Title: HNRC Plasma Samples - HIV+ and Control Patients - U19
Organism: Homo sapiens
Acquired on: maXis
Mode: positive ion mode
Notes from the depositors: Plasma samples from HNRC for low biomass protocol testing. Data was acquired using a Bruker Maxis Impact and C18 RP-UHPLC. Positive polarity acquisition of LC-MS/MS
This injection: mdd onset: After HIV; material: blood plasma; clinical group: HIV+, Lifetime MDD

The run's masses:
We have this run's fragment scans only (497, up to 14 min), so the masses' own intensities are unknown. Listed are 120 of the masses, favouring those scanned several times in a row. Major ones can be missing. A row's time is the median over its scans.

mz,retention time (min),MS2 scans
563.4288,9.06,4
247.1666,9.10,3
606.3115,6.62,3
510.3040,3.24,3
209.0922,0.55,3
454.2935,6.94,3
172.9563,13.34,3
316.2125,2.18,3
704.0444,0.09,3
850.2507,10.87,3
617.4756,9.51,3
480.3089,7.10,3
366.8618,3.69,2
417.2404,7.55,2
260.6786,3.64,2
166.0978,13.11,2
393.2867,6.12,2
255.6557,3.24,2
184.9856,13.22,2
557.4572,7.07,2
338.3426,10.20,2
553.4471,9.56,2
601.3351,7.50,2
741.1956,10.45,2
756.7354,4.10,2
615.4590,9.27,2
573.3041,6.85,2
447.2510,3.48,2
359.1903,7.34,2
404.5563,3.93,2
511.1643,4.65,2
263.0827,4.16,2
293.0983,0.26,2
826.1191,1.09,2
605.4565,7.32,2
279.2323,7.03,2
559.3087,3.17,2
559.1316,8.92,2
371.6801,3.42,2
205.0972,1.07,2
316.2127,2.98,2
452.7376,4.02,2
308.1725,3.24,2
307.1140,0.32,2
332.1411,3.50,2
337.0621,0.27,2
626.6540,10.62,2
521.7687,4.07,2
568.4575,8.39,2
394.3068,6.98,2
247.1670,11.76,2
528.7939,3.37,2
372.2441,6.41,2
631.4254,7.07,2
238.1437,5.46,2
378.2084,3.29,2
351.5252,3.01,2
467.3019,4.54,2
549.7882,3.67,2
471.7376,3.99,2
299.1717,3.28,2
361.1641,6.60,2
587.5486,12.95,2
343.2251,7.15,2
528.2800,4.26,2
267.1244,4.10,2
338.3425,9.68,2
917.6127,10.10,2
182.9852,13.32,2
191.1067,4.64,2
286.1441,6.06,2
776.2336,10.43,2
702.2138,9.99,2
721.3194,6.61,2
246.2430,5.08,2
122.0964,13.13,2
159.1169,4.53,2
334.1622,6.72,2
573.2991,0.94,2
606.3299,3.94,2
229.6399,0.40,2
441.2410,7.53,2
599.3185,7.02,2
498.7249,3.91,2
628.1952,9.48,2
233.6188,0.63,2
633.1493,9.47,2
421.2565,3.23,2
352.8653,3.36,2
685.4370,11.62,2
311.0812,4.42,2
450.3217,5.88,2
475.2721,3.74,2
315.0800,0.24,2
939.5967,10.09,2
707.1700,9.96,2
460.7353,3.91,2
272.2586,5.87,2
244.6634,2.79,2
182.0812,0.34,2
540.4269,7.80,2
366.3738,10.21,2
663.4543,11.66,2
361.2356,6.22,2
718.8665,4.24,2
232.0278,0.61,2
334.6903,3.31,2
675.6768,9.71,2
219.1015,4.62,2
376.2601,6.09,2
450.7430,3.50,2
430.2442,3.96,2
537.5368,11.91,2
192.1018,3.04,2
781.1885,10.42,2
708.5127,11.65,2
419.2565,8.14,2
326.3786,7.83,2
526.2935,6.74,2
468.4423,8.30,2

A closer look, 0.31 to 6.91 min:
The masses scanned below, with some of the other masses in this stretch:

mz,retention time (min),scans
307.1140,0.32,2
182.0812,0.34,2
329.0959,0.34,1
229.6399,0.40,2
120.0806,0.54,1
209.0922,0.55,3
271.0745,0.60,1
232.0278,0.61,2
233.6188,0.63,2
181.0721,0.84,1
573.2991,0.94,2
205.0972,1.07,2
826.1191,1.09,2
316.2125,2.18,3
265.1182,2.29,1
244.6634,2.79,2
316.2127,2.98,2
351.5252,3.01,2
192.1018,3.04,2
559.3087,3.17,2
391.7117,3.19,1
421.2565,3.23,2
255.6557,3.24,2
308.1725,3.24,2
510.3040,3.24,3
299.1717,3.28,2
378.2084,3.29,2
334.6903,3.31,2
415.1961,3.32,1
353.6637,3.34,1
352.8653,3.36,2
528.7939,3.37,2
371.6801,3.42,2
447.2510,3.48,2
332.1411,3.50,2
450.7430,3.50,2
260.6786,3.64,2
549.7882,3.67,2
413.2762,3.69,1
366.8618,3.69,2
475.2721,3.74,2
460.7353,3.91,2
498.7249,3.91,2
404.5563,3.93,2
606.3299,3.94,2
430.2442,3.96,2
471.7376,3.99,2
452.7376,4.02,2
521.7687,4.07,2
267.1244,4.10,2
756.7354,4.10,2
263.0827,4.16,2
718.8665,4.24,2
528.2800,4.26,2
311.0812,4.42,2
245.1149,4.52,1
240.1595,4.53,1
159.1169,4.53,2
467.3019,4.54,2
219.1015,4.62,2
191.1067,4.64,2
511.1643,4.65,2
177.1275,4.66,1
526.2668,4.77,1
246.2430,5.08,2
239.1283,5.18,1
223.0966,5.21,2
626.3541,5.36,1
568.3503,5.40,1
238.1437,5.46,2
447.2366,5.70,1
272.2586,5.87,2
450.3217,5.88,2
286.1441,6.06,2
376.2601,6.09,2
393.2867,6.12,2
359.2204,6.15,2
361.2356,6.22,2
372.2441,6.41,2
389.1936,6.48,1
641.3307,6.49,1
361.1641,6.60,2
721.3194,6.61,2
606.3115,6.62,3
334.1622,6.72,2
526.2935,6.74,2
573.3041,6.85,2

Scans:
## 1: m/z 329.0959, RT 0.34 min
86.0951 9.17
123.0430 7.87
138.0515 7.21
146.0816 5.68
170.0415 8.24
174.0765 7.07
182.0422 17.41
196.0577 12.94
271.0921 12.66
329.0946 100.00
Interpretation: Likely formula C11H18N2O8 ([M+Na]+, ion C11H18N2NaO8+).
Annotated peaks: 123.0430 = C7H7O2+; 138.0515 = C5H9NNaO2+; 146.0816 = C6H12NO3+; 170.0415 = C5H9NNaO4+; 174.0765 = C7H12NO4+; 182.0422 = C6H9NNaO4+; 196.0577 = C7H11NNaO4+; 271.0921 = C11H15N2O6+; 329.0946 = C11H18N2NaO8+ (precursor)
Chance of each structure for C11H18N2O8 [M+Na]+: 0.22 O=C(O)CN(CCCN(CC(=O)O)CC(=O)O)CC(=O)O; 0.13 CC(CN(CC(=O)O)CC(=O)O)N(CC(=O)O)CC(=O)O; 0.07 COC(=O)CN(CCN(CC(=O)O)CC(=O)O)CC(=O)O (in silico); 0.04 O=C(O)CCN(CCN(CC(=O)O)CC(=O)O)CC(=O)O; 0.54 something else

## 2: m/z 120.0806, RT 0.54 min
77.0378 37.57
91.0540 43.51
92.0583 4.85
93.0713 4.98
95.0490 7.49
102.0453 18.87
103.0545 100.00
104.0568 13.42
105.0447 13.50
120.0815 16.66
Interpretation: The ion is C8H10N+.
Annotated peaks: 77.0378 = C6H5+ (loss of C2H5N); 91.0540 = C7H7+ (loss of CH3N); 103.0545 = C8H7+ (loss of NH3); 120.0815 = C8H10N+ (precursor)

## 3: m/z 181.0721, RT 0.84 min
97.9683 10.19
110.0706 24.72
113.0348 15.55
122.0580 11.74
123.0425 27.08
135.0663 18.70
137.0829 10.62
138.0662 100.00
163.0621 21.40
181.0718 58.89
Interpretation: Level 3: C7H8N4O2 | [M+H]+ | Theobromine or isomer | c12ncn(C)c1c(=O)[nH]c(=O)n2C.
Annotated peaks: 110.0706 = C5H8N3+ (loss of C2HNO2); 113.0348 = C4H5N2O2+ (loss of C3H4N2); 122.0580 = C5H6N4+•; 123.0425 = C5H5N3O+•; 135.0663 = C6H7N4+ (loss of CH2O2); 137.0829 = C6H9N4+ (loss of CO2); 138.0662 = C6H8N3O+ (loss of HNCO); 163.0621 = C7H7N4O+ (loss of H2O); 181.0718 = C7H9N4O2+ (precursor)

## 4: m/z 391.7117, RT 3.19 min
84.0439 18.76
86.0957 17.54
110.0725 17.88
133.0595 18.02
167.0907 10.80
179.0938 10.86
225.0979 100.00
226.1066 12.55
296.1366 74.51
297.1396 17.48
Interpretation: Fragments with one fitting formula: 86.0957 C5H12N+, 84.0439 C4H6NO+. Commonly read as 86.0957 (leucine or isoleucine immonium), 84.0439 (glutamate or glutamine fragment), though other structures fit. No formula scored well. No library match.

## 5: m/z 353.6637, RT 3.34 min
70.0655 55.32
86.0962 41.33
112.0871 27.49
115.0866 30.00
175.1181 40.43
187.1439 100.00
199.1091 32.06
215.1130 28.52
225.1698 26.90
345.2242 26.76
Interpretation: Fragments with one fitting formula: 115.0866 C5H11N2O+, 86.0962 C5H12N+, 70.0655 C4H8N+. Commonly read as 86.0962 (leucine or isoleucine immonium), 70.0655 (proline immonium), though other structures fit. No formula scored well. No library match.

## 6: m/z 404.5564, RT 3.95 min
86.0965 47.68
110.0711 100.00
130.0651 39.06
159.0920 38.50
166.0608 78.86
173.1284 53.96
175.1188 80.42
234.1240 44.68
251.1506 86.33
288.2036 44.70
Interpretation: Fragments with one fitting formula: 173.1284 C8H17N2O2+, 159.0920 C10H11N2+, 130.0651 C9H8N+, 110.0711 C5H8N3+, 86.0965 C5H12N+. Commonly read as 159.0920 (tryptophan immonium), 130.0651 (indole methylene), 110.0711 (histidine immonium), though other structures fit. No formula scored well. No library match.

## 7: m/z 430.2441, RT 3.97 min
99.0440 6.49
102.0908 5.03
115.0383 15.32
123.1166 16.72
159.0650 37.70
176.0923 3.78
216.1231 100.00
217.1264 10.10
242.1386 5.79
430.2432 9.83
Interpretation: [M+H]+ of C21H35NO8, probably COC(=O)CCC(=O)OCCN1C(C)(C)CC(OC(=O)CCC(=O)OC)CC1(C)C.
Annotated peaks: 99.0440 = C5H7O2+; 102.0908 = C5H12NO+; 115.0383 = C5H7O3+ (*C(=O)CCC(=O)OC); 123.1166 = C9H15+; 159.0650 = C7H11O4+ (*CCOC(=O)CCC(=O)OC); 216.1231 = C10H18NO4+; 242.1386 = C12H20NO4+; 430.2432 = C21H36NO8+ (precursor)
Chance of each structure for C21H35NO8 [M+H]+: 0.78 COC(=O)CCC(=O)OCCN1C(C)(C)CC(OC(=O)CCC(=O)OC)CC1(C)C; 0.22 something else

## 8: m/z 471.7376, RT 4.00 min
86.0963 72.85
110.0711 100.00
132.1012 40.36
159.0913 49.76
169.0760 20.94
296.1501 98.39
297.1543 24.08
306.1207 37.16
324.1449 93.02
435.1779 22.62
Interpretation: Fragments with one fitting formula: 159.0913 C10H11N2+, 110.0711 C5H8N3+, 86.0963 C5H12N+. Commonly read as 159.0913 (tryptophan immonium), 110.0711 (histidine immonium), 86.0963 (leucine or isoleucine immonium), though other structures fit. No formula scored well. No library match.

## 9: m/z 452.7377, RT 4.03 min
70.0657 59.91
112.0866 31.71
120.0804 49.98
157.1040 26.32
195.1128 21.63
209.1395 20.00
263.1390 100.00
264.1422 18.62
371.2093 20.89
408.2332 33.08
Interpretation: Fragments with one fitting formula: 120.0804 C8H10N+, 112.0866 C5H10N3+, 70.0657 C4H8N+. Commonly read as 120.0804 (phenylalanine immonium), 70.0657 (proline immonium), though other structures fit. No formula scored well. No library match.

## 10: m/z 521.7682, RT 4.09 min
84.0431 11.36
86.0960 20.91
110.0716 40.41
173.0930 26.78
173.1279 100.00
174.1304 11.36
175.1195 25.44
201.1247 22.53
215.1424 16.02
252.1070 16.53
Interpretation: Fragments with one fitting formula: 86.0960 C5H12N+. Commonly read as 86.0960 (leucine or isoleucine immonium), though other structures fit. No formula scored well. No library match.

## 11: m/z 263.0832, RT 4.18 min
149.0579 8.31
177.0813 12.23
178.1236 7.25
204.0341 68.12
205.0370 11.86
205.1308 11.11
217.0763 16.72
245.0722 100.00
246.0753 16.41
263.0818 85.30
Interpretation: Neutral losses: H2O to 245.0722, CH2O2 to 217.0763. Ranked ion formulas (unconfirmed): C14H16O3P+ 0.59. If right, neutral C14H15O3P, [M+H]+. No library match.

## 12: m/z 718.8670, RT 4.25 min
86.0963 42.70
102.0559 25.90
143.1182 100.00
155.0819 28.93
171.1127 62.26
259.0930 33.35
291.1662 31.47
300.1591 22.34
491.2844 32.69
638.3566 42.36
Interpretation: Fragments with one fitting formula: 171.1127 C8H15N2O2+, 155.0819 C7H11N2O2+, 143.1182 C7H15N2O+, 86.0963 C5H12N+. Commonly read as 86.0963 (leucine or isoleucine immonium), though other structures fit. No formula scored well. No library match.

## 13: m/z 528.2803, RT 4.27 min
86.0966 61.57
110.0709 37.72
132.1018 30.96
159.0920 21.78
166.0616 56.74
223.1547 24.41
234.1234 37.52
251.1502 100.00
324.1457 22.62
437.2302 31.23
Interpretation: Fragments with one fitting formula: 159.0920 C10H11N2+, 132.1018 C6H14NO2+, 110.0709 C5H8N3+, 86.0966 C5H12N+. Commonly read as 159.0920 (tryptophan immonium), 110.0709 (histidine immonium), 86.0966 (leucine or isoleucine immonium), though other structures fit. No formula scored well. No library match.

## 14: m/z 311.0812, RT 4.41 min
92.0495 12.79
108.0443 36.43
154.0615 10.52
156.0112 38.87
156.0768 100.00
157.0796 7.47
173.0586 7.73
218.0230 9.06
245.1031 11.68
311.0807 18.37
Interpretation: [M+H]+ of C12H14N4O4S, probably Sulfadimethoxine, COc1cc(NS(=O)(=O)c2ccc(N)cc2)nc(OC)n1.
Annotated peaks: 92.0495 = C6H6N+ (*c1ccc(N)cc1); 108.0443 = C6H6NO+; 154.0615 = C6H8N3O2+ (*Nc1cc(OC)nc(OC)n1); 156.0112 = C6H6NO2S+ (*S(=O)(=O)c1ccc(N)cc1); 156.0768 = C6H10N3O2+ (*Nc1cc(OC)nc(OC)n1); 218.0230 = C6H8N3O4S+ (*S(=O)(=O)Nc1cc(OC)nc(OC)n1); 245.1031 = C12H13N4O2+ (loss of H2O2S); 311.0807 = C12H15N4O4S+ (precursor)
Chance of each structure for C12H14N4O4S [M+H]+: 0.79 Sulfadimethoxine, COc1cc(NS(=O)(=O)c2ccc(N)cc2)nc(OC)n1; 0.09 sulphamoprine, COc1cc(OC)nc(NS(=O)(=O)c2ccc(N)cc2)n1; 0.05 Sulfadoxine, COc1ncnc(NS(=O)(=O)c2ccc(N)cc2)c1OC; 0.07 something else

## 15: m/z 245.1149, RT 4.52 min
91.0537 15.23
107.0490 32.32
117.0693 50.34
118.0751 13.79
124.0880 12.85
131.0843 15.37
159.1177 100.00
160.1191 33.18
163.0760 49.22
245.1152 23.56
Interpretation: Tentatively 2-Hydroxyibuprofen, CC(C(=O)O)c1ccc(CC(C)(C)O)cc1 (C13H18O3, [M+Na]+).
Annotated peaks: 91.0537 = C7H7+; 107.0490 = C7H7O+; 117.0693 = C9H9+; 159.1177 = C12H15+ (loss of CH3NaO3); 163.0760 = C10H11O2+ (loss of C3H7NaO); 245.1152 = C13H18NaO3+ (precursor)
Chance of each structure for C13H18O3 [M+Na]+: 0.59 2-Hydroxyibuprofen, CC(C(=O)O)c1ccc(CC(C)(C)O)cc1; 0.41 something else

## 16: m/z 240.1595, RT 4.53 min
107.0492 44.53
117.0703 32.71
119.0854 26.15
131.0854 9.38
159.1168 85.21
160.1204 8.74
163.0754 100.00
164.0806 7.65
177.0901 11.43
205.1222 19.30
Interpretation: Comes out with scan 15, and the two masses fit one molecule, C13H18O3, as [M+Na]+ there and [M+NH4]+ here. Tentative: 2-Hydroxyibuprofen (C13H18O3, [M+NH4]+), CC(C(=O)O)c1ccc(CC(C)(C)O)cc1, or a close isomer.
Annotated peaks: 107.0492 = C7H7O+; 117.0703 = C9H9+; 119.0854 = C9H11+; 131.0854 = C10H11+; 159.1168 = C12H15+; 163.0754 = C10H11O2+; 205.1222 = C13H17O2+ (loss of H2O + NH3)

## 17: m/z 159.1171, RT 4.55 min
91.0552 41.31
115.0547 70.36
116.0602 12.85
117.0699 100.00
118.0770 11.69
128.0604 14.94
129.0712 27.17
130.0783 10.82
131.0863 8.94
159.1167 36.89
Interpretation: Tentative composition C12H15+. The call may need more than this one scan.
Annotated peaks: 91.0552 = C7H7+ (loss of C5H8); 115.0547 = C9H7+ (loss of C3H8); 117.0699 = C9H9+ (loss of C3H6); 118.0770 = C9H10+•; 130.0783 = C10H10+•; 131.0863 = C10H11+ (loss of C2H4); 159.1167 = C12H15+ (precursor)

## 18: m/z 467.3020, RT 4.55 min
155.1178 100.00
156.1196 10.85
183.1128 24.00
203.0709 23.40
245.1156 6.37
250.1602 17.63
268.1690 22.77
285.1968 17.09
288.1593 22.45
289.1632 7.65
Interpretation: Tentatively CC(C)C(C(=O)NC(Cc1ccccc1)CC(O)C(N)Cc1ccccc1)N1CCCNC1=O (C27H38N4O3, [M+H]+). Class: Carboxylic acids and derivatives.
Annotated peaks: 155.1178 = C8H15N2O+; 183.1128 = C9H15N2O2+; 203.0709 = C12H11O3+; 268.1690 = C18H22NO+; 285.1968 = C18H25N2O+; 288.1593 = C17H22NO3+
Chance of each structure for C27H38N4O3 [M+H]+: 0.53 CC(C)C(C(=O)NC(Cc1ccccc1)CC(O)C(N)Cc1ccccc1)N1CCCNC1=O; 0.47 something else

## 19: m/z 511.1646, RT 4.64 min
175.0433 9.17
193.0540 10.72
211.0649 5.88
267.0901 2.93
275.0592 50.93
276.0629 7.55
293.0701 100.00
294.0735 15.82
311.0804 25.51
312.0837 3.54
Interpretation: Ranked ion formulas (unconfirmed): C24H33O8P2+ 0.25. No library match.

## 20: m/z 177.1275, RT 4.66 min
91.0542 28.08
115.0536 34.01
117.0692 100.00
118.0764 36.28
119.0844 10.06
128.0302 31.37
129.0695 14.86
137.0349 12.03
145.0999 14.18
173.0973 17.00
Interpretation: Tentative composition C12H17O+. The call may need more than this one scan.
Annotated peaks: 91.0542 = C7H7+ (loss of C5H10O); 115.0536 = C9H7+; 117.0692 = C9H9+ (loss of C3H8O); 129.0695 = C10H9+

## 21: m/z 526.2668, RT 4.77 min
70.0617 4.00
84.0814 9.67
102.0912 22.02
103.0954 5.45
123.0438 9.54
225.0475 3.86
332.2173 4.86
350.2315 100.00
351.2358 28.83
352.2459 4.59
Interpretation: Fragments with one fitting formula: 123.0438 C7H7O2+, 102.0912 C5H12NO+, 84.0814 C5H10N+. No formula scored well. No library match.

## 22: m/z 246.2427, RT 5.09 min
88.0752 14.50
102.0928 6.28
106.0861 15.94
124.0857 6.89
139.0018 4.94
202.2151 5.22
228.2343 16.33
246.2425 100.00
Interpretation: The ion is C14H32NO2+. This scan alone may not settle the call.

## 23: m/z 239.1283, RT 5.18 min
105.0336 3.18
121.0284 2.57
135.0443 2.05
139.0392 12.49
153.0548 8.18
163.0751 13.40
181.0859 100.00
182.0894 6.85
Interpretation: Likely formula C13H18O4 ([M+H]+, ion C13H19O4+).
Annotated peaks: 139.0392 = C7H7O3+; 153.0548 = C8H9O3+ (loss of C5H10O); 163.0751 = C10H11O2+ (loss of C3H8O2); 181.0859 = C10H13O3+ (loss of C3H6O)

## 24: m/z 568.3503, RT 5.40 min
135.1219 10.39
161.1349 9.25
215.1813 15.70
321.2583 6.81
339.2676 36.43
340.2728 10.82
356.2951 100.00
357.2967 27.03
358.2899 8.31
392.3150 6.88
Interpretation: Tentative composition C30H50NO9+. This scan alone may not settle the call.
Annotated peaks: 339.2676 = C24H35O+; 356.2951 = C24H38NO+; 392.3150 = C24H42NO3+
Chance of each structure for C30H49NO9 [M+H]+: 0.11 CC(CCC(N)=O)C1CCC2C3CCC4CC(OC5OC(C(=O)O)C(O)C(O)C5O)CCC4(C)C3CC(O)C12C (in silico); 0.89 something else

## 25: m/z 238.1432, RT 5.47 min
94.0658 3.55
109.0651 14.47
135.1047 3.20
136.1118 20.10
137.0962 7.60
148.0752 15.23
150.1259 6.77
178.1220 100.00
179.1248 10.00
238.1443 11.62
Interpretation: Likely formula C13H19NO3 ([M+H]+, ion C13H20NO3+).
Annotated peaks: 109.0651 = C7H9O+; 136.1118 = C9H14N+; 137.0962 = C9H13O+; 148.0752 = C9H10NO+ (loss of C4H10O2); 178.1220 = C11H16NO+ (loss of C2H4O2); 238.1443 = C13H20NO3+ (precursor)

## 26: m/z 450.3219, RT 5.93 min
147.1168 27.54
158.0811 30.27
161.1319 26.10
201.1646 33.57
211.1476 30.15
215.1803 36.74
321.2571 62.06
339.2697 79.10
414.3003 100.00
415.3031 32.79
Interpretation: [M+H]+ of C26H43NO5, probably Glycoursodeoxycholic acid, CC(CCC(=O)NCC(=O)O)C1CCC2C3C(O)CC4CC(O)CCC4(C)C3CCC12C.
Annotated peaks: 147.1168 = C11H15+; 158.0811 = C7H12NO3+ (*C(C)CCC(=O)NCC(=O)O); 161.1319 = C12H17+; 201.1646 = C15H21+; 211.1476 = C16H19+; 321.2571 = C24H33+; 414.3003 = C26H40NO3+ (loss of 2 H2O)
Chance of each structure for C26H43NO5 [M+H]+: 0.81 Glycoursodeoxycholic acid, CC(CCC(=O)NCC(=O)O)C1CCC2C3C(O)CC4CC(O)CCC4(C)C3CCC12C; 0.03 glycodeoxycholic acid, CC(CCC(=O)NCC(=O)O)C1CCC2C3CCC4CC(O)CCC4(C)C3CC(O)C12C; 0.16 something else

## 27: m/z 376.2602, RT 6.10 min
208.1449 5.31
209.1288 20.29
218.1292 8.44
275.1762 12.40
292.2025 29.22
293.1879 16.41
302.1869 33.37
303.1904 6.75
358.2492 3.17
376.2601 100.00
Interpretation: [M+H]+ of C21H33N3O3, probably CC(C)(C)C(=O)Nc1cc(NC(=O)C(C)(C)C)cc(NC(=O)C(C)(C)C)c1.
Annotated peaks: 208.1449 = C11H18N3O+; 209.1288 = C11H17N2O2+; 218.1292 = C12H16N3O+; 275.1762 = C16H23N2O2+ (*c1cc(NC(=O)C(C)(C)C)cc(NC(=O)C(C)(C)C)c1); 292.2025 = C16H26N3O2+ (*Nc1cc(NC(=O)C(C)(C)C)cc(NC(=O)C(C)(C)C)c1); 293.1879 = C19H23N3+•; 302.1869 = C17H24N3O2+ (loss of C4H10O); 358.2492 = C21H32N3O2+ (loss of H2O); 376.2601 = C21H34N3O3+ (precursor)
Chance of each structure for C21H33N3O3 [M+H]+: 0.71 CC(C)(C)C(=O)Nc1cc(NC(=O)C(C)(C)C)cc(NC(=O)C(C)(C)C)c1; 0.29 something else

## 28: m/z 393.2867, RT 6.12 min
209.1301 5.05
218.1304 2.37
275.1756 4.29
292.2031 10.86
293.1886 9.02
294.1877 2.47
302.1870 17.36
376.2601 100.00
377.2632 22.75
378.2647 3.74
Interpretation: Elutes with scan 27, and the two masses fit one molecule, C21H33N3O3, as [M+H]+ there and [M+NH4]+ here. Tentatively CC(C)(C)C(=O)Nc1cc(NC(=O)C(C)(C)C)cc(NC(=O)C(C)(C)C)c1 (C21H33N3O3, [M+NH4]+).
Annotated peaks: 275.1756 = C16H23N2O2+; 302.1870 = C19H26O3+•; 376.2601 = C21H34N3O3+ (loss of NH3)
Chance of each structure for C21H33N3O3 [M+NH4]+: 0.67 CC(C)(C)C(=O)Nc1cc(NC(=O)C(C)(C)C)cc(NC(=O)C(C)(C)C)c1; 0.05 N-[3,5-bis(2-methylbutanoylamino)phenyl]-2-methylbutanamide, CCC(C)C(=O)Nc1cc(NC(=O)C(C)CC)cc(NC(=O)C(C)CC)c1; 0.28 something else

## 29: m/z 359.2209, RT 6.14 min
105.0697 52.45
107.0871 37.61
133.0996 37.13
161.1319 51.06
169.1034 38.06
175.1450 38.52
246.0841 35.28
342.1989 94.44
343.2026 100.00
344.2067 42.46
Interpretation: Tentative composition C20H32NaO4+. This scan alone may not settle the call.

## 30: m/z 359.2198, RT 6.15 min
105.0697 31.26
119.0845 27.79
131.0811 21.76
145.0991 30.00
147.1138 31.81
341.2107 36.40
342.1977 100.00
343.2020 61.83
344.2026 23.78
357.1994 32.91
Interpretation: Likely formula C20H32O4 ([M+Na]+, ion C20H32NaO4+).

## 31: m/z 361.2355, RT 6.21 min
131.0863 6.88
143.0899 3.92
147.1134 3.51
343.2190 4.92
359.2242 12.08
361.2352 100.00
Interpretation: Tentative composition C20H34NaO4+.

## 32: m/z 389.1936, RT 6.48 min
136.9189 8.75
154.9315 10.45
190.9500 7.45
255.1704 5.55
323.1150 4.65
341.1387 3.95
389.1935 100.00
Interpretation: Tentative composition C20H30NaO6+.

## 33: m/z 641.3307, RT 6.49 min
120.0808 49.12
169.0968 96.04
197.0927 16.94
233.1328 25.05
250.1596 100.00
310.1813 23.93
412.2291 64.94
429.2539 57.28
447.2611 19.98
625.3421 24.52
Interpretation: Tentatively Cc1cccc(C)c1OCC(=O)NC(Cc1ccccc1)C(O)CC(Cc1ccccc1)NC(=O)C(C(C)C)n1ccc(=O)[nH]c1=O or a related isomer (C37H44N4O6, [M+H]+).
Annotated peaks: 120.0808 = C8H10N+; 169.0968 = C8H13N2O2+; 197.0927 = C9H13N2O3+; 233.1328 = C18H17+; 250.1596 = C18H20N+; 310.1813 = C20H24NO2+; 429.2539 = C28H33N2O2+; 447.2611 = C23H35N4O5+
Chance of each structure for C37H44N4O6 [M+H]+: 0.40 Cc1cccc(C)c1OCC(=O)NC(Cc1ccccc1)C(O)CC(Cc1ccccc1)NC(=O)C(C(C)C)n1ccc(=O)[nH]c1=O; 0.60 something else

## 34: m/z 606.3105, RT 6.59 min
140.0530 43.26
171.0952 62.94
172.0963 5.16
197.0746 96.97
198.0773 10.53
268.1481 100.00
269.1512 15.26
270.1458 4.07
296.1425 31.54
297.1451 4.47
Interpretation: [M+H]+ of C33H43N5O4S, probably CC(C)c1nc(CN(C)C(=O)NC(C(=O)NC(Cc2ccccc2)CC2OC(=O)NC2Cc2ccccc2)C(C)C)cs1.
Annotated peaks: 140.0530 = C7H10NS+ (*Cc1csc(C(C)C)n1); 171.0952 = C8H15N2S+ (*N(C)Cc1csc(C(C)C)n1); 197.0746 = C9H13N2OS+ (*C(=O)N(C)Cc1csc(C(C)C)n1); 268.1481 = C13H22N3OS+ (*C(NC(=O)N(C)Cc1csc(C(C)C)n1)C(C)C); 270.1458 = C12H20N3O4+
Chance of each structure for C33H43N5O4S [M+H]+: 0.77 CC(C)c1nc(CN(C)C(=O)NC(C(=O)NC(Cc2ccccc2)CC2OC(=O)NC2Cc2ccccc2)C(C)C)cs1; 0.23 something else

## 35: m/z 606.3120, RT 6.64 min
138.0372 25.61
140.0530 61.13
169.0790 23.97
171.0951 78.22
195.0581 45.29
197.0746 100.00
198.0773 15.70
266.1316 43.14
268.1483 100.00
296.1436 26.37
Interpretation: [M+H]+ of C33H43N5O4S, probably CC(C)c1nc(CN(C)C(=O)NC(C(=O)NC(Cc2ccccc2)CC2OC(=O)NC2Cc2ccccc2)C(C)C)cs1.
Annotated peaks: 138.0372 = C7H8NS+; 140.0530 = C7H10NS+ (*Cc1csc(C(C)C)n1); 169.0790 = C8H13N2S+ (*N(C)Cc1csc(C(C)C)n1); 171.0951 = C8H15N2S+ (*N(C)Cc1csc(C(C)C)n1); 195.0581 = C9H11N2OS+; 197.0746 = C9H13N2OS+ (*C(=O)N(C)Cc1csc(C(C)C)n1); 266.1316 = C13H20N3OS+; 268.1483 = C13H22N3OS+ (*C(NC(=O)N(C)Cc1csc(C(C)C)n1)C(C)C)
Chance of each structure for C33H43N5O4S [M+H]+: 0.75 CC(C)c1nc(CN(C)C(=O)NC(C(=O)NC(Cc2ccccc2)CC2OC(=O)NC2Cc2ccccc2)C(C)C)cs1; 0.25 something else

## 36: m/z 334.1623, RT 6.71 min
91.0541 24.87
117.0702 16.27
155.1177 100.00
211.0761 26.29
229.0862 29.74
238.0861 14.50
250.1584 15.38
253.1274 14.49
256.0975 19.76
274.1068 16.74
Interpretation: Fragments with one fitting formula: 155.1177 C8H15N2O+, 117.0702 C9H9+, 91.0541 C7H7+. Commonly read as 91.0541 (benzyl or tropylium), though other structures fit. No formula scored well. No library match.

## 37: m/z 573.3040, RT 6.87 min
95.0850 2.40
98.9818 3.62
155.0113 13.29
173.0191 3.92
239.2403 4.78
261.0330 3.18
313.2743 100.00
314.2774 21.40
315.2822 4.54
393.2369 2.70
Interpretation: Tentative composition C25H50O12P+. This scan alone may not settle the call.
Annotated peaks: 155.0113 = C3H8O5P+; 313.2743 = C19H37O3+

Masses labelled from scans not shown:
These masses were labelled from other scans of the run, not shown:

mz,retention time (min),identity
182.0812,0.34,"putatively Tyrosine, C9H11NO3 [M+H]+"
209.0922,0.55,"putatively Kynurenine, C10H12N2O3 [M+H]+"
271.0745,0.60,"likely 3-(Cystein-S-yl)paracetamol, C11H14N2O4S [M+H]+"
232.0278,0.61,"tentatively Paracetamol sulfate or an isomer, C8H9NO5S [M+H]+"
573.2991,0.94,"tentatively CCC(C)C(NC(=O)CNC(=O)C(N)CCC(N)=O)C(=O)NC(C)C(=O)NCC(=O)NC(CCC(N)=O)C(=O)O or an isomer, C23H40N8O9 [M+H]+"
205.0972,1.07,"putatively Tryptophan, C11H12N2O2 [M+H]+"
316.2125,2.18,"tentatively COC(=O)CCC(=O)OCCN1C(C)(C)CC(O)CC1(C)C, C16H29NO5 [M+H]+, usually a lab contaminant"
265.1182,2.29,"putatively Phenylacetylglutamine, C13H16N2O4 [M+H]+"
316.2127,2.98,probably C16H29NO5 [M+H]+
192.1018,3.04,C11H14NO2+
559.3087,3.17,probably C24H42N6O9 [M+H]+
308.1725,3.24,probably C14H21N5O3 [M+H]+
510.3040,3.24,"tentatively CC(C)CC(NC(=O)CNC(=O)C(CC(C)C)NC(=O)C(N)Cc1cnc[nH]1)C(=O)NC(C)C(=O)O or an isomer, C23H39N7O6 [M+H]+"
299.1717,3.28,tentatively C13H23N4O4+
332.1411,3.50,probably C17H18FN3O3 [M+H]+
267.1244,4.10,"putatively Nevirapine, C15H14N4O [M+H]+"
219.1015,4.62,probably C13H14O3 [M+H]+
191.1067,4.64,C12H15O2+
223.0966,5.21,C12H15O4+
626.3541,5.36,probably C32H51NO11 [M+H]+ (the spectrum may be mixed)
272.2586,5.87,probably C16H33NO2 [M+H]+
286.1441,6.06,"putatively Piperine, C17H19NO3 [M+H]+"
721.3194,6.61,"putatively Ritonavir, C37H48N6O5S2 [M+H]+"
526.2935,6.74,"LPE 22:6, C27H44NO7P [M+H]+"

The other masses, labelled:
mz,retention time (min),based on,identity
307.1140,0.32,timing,probably [M+H]+ of the molecule that gives 329.0959 (C11H18N2O8)
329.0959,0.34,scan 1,probably C11H18N2O8 [M+Na]+
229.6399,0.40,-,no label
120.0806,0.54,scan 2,C8H10N+
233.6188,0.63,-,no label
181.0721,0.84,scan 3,"tentatively Theobromine or an isomer, C7H8N4O2 [M+H]+"
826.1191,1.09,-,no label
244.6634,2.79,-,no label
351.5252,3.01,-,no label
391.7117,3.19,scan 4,no label
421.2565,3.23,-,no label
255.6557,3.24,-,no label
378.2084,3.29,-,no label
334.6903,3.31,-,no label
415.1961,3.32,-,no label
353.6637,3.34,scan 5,no label
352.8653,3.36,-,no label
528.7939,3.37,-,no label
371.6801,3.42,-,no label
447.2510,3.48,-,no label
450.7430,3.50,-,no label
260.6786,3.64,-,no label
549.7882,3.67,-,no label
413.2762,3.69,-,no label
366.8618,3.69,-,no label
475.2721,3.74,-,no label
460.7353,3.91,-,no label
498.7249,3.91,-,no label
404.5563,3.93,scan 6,no label
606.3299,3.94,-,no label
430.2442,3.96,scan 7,"likely COC(=O)CCC(=O)OCCN1C(C)(C)CC(OC(=O)CCC(=O)OC)CC1(C)C, C21H35NO8 [M+H]+, usually a lab contaminant"
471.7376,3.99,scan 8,no label
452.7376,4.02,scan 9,no label
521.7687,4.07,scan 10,no label
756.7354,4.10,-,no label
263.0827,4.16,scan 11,no label
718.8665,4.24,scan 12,no label
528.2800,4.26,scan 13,no label
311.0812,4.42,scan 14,"likely Sulfadimethoxine, C12H14N4O4S [M+H]+, often an added standard"
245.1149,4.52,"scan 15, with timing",probably [M+Na]+ of the molecule that gives 240.1595 (tentatively 2-Hydroxyibuprofen or an isomer)
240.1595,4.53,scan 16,"tentatively 2-Hydroxyibuprofen or an isomer, C13H18O3 [M+NH4]+"
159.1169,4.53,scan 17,tentatively C12H15+
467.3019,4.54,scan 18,"tentatively CC(C)C(C(=O)NC(Cc1ccccc1)CC(O)C(N)Cc1ccccc1)N1CCCNC1=O, C27H38N4O3 [M+H]+"
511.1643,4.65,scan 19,no label
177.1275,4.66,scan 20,tentatively C12H17O+
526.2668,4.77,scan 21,no label
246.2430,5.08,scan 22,probably C14H32NO2+
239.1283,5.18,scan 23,probably C13H18O4 [M+H]+
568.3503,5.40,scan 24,tentatively C30H50NO9+
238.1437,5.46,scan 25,probably C13H19NO3 [M+H]+
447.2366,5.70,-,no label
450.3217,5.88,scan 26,"likely Glycoursodeoxycholic acid, C26H43NO5 [M+H]+"
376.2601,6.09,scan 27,"likely CC(C)(C)C(=O)Nc1cc(NC(=O)C(C)(C)C)cc(NC(=O)C(C)(C)C)c1, C21H33N3O3 [M+H]+, usually a lab contaminant"
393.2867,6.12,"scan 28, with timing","probably [M+NH4]+ of the molecule that gives 376.2601 (C21H33N3O3), usually a lab contaminant"
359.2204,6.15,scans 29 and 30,probably C20H32O4 [M+Na]+
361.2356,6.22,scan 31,tentatively C20H34NaO4+
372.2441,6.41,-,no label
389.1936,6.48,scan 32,tentatively C20H30NaO6+
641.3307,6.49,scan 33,"tentatively Cc1cccc(C)c1OCC(=O)NC(Cc1ccccc1)C(O)CC(Cc1ccccc1)NC(=O)C(C(C)C)n1ccc(=O)[nH]c1=O or an isomer, C37H44N4O6 [M+H]+"
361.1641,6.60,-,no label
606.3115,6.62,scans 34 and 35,"likely CC(C)c1nc(CN(C)C(=O)NC(C(=O)NC(Cc2ccccc2)CC2OC(=O)NC2Cc2ccccc2)C(C)C)cs1, C33H43N5O4S [M+H]+"
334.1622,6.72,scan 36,no label
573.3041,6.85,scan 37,tentatively C25H50O12P+

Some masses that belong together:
- At 0.34 min, 2 masses probably come from one molecule, C11H18N2O8: 329.0959 [M+Na]+ and 307.1140 [M+H]+.
- At 4.53 min, 2 masses probably come from one molecule, tentatively 2-Hydroxyibuprofen or an isomer (C13H18O3): 240.1595 [M+NH4]+ and 245.1149 [M+Na]+.
- At 6.09 min, 2 masses probably come from one molecule, likely CC(C)(C)C(=O)Nc1cc(NC(=O)C(C)(C)C)cc(NC(=O)C(C)(C)C)c1 (C21H33N3O3), usually a lab contaminant: 376.2601 [M+H]+ and 393.2867 [M+NH4]+.